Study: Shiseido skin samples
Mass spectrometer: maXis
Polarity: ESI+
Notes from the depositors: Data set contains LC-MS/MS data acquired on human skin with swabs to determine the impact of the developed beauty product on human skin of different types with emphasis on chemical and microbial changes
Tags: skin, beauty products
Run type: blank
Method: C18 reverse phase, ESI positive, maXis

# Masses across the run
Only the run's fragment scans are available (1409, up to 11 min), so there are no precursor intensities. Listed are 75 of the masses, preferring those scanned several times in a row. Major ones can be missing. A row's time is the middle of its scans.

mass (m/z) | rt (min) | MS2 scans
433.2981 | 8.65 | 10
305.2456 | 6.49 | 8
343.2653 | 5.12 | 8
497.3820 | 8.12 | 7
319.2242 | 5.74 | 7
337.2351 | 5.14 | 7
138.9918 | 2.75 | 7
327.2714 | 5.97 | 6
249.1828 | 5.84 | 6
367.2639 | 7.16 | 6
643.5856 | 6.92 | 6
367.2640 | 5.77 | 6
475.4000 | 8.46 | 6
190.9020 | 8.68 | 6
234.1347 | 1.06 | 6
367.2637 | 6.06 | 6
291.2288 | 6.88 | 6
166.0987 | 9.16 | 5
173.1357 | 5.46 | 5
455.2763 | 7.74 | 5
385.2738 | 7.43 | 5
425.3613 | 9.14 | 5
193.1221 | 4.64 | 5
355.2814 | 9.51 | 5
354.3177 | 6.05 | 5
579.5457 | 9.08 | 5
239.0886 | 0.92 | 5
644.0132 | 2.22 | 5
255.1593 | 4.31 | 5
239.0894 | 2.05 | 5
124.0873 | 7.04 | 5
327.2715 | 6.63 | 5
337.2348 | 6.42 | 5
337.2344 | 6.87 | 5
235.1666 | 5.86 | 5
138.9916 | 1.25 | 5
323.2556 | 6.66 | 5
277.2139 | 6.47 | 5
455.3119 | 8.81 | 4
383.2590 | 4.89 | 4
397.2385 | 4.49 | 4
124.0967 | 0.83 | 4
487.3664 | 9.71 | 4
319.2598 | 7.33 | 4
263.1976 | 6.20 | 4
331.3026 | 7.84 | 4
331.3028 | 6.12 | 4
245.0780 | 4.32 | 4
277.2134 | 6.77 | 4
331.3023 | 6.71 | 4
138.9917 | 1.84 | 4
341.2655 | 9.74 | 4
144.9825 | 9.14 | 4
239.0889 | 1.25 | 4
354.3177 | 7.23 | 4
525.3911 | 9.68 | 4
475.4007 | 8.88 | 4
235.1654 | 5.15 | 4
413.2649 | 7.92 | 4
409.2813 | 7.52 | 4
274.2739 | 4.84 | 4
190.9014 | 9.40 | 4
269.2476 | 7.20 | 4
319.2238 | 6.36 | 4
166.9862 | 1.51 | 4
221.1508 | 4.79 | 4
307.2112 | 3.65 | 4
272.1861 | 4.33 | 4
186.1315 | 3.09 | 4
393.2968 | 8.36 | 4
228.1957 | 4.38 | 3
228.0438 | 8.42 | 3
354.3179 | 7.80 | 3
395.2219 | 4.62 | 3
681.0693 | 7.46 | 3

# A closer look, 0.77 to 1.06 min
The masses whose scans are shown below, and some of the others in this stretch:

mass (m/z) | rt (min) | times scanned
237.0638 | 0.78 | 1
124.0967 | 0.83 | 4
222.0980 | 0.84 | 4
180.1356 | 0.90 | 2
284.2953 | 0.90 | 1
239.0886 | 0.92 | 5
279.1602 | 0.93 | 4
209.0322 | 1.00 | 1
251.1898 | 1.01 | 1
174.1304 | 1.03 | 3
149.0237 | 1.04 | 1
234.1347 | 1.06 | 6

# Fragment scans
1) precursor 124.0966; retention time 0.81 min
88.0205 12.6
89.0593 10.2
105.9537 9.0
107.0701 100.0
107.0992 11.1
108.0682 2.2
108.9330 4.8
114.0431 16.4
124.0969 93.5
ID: Best ion formula, uncertain: C4H14NO3+. Estimated probability 0.78.
Candidates for C4H10O3 [M+NH4]+, with the chance of each: Diethylene glycol, OCCOCCO 27%; none of these 73%
Assigned peaks: m/z 89.0593 C4H9O2+; m/z 107.0701 C4H11O3+; m/z 124.0969 C4H14NO3+ (precursor)

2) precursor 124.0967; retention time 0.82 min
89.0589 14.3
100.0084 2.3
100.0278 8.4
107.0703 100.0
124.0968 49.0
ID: Best ion formula, uncertain: C4H14NO3+. Estimated probability 0.63.
Candidates for C4H10O3 [M+NH4]+, with the chance of each: Diethylene glycol, OCCOCCO 13%; none of these 87%
Assigned peaks: m/z 89.0589 C4H9O2+; m/z 107.0703 C4H11O3+; m/z 124.0968 C4H14NO3+ (precursor)

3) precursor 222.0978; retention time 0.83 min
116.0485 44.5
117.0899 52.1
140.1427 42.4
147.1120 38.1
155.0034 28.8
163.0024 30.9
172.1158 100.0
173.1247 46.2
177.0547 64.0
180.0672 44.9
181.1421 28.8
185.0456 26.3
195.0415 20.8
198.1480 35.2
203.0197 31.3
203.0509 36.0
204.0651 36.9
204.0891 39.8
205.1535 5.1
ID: Neutral losses: H2O to 204.0891.

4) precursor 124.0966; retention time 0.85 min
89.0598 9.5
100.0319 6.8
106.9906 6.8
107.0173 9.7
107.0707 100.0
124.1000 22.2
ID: Best ion formula, uncertain: C4H14NO3+. Estimated probability 0.63.
Candidates for C4H10O3 [M+NH4]+, with the chance of each: Diethylene glycol, OCCOCCO 13%; none of these 87%
Assigned peaks: m/z 89.0598 C4H9O2+; m/z 107.0707 C4H11O3+

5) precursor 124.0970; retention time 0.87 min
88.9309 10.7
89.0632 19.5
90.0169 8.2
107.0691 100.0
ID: Best ion formula, uncertain: C4H14NO3+. Estimated probability 0.89.
Candidates for C4H10O3 [M+NH4]+, with the chance of each: Diethylene glycol, OCCOCCO 25%; none of these 75%
Assigned peaks: m/z 107.0691 C4H11O3+

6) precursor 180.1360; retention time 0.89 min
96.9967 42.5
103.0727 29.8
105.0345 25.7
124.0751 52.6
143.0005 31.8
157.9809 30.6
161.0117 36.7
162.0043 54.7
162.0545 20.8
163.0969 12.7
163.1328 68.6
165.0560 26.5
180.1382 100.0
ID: Best ion formula, uncertain: C9H19NNaO+. Another ion of the same compound would help confirm this.

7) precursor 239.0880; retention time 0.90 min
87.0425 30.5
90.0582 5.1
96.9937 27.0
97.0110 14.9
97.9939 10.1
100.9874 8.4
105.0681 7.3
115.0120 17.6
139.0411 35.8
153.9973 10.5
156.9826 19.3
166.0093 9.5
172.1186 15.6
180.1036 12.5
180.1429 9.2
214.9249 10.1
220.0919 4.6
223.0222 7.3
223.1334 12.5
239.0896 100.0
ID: Best ion formula, uncertain: C10H16NaO5+. Another ion of the same compound would help confirm this.

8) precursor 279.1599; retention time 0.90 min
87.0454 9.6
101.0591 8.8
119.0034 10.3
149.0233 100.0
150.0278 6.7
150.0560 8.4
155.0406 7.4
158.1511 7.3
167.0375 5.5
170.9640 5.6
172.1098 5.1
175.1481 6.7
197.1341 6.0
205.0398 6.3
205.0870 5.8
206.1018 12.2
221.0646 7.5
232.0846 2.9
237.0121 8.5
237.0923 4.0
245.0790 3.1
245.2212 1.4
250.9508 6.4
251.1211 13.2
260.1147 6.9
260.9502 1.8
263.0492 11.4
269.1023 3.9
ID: Likely formula C16H22O4 ([M+H]+, ion C16H23O4+). Estimated probability 0.91. Class: Benzene and substituted derivatives.
Candidates for C16H22O4 [M+H]+, with the chance of each: Dibutyl phthalate, CCCCOC(=O)c1ccccc1C(=O)OCCCC 9%; 2-O-butan-2-yl 1-O-butyl benzene-1,2-dicarboxylate, CCCCOC(=O)c1ccccc1C(=O)OC(C)CC 4%; none of these 87%
Assigned peaks: m/z 87.0454 C4H7O2+; m/z 101.0591 C5H9O2+; m/z 149.0233 C8H5O3+; m/z 175.1481 C13H19+; m/z 197.1341 C15H17+; m/z 205.0870 C12H13O3+

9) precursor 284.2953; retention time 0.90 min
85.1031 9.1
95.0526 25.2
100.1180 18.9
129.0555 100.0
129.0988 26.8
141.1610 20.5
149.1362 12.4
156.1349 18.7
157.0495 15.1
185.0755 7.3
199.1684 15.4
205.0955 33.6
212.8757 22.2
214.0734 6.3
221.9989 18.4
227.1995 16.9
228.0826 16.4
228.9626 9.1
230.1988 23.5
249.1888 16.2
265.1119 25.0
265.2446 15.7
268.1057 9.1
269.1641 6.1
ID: Best ion formula, uncertain: C18H38NO+. Some main peaks are unassigned, so the spectrum may be mixed.

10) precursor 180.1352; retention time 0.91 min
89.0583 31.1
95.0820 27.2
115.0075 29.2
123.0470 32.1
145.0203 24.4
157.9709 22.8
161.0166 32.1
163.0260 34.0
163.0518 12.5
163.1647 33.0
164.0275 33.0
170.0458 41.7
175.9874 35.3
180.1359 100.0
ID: Best ion formula, uncertain: C9H19NNaO+. Another ion of the same compound would help confirm this. Some main peaks are unassigned, so the spectrum may be mixed.

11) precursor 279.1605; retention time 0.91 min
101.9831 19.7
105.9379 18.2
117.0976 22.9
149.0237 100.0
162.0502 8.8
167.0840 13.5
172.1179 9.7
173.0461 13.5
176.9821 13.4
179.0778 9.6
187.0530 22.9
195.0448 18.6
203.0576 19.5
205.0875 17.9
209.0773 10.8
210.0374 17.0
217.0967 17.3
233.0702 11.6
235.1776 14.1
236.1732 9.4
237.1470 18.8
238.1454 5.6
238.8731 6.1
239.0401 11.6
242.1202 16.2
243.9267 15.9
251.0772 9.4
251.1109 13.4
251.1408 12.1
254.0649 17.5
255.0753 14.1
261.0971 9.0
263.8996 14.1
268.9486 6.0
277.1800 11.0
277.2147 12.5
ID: Best ion formula, uncertain: C16H23O4+. Some main peaks are unassigned, so the spectrum may be mixed.

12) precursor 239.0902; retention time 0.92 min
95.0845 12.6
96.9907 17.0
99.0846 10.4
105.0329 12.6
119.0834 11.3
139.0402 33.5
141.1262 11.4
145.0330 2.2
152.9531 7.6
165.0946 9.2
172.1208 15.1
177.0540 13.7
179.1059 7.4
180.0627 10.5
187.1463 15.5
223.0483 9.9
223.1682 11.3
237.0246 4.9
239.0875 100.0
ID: Best ion formula, uncertain: C10H16NaO5+. Another ion of the same compound would help confirm this.

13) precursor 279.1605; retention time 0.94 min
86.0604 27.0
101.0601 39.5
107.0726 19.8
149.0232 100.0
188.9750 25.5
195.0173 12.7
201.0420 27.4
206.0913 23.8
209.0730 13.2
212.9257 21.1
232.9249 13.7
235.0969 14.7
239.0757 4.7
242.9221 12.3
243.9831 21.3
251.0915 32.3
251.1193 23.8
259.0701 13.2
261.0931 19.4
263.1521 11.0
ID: Ion formula C16H23O4+; adduct and structure open. A better scan would help confirm this. Some main peaks are unassigned, so the spectrum may be mixed.

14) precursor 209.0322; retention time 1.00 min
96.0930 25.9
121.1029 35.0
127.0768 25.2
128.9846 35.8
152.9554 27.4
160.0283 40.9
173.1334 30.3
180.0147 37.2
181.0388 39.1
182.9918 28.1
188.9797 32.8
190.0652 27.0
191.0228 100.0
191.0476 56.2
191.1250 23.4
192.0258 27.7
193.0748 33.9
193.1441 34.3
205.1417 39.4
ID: Neutral losses: H2O to 191.0228, CO to 181.0388.

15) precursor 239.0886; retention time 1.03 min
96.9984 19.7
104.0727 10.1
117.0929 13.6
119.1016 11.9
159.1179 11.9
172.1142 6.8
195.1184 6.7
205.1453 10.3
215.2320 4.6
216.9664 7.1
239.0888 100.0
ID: Best ion formula, uncertain: C10H16NaO5+. Another ion of the same compound would help confirm this.

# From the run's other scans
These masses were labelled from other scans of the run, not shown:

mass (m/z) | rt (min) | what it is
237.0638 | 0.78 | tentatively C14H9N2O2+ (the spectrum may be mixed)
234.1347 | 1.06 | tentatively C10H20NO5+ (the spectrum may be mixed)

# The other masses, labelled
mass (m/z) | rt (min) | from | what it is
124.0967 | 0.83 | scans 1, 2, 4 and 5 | tentatively C4H14NO3+
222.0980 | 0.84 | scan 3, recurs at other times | unassigned (perhaps background, or a peak's tail)
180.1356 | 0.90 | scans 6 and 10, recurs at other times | tentatively C9H19NNaO+ (perhaps background, or a peak's tail)
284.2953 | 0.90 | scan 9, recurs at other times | tentatively C18H38NO+ (the spectrum may be mixed) (perhaps background, or a peak's tail)
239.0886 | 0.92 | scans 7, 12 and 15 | tentatively C10H16NaO5+
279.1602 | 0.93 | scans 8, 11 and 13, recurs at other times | probably C16H22O4 [M+H]+ (perhaps background, or a peak's tail)
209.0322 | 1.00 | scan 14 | unassigned
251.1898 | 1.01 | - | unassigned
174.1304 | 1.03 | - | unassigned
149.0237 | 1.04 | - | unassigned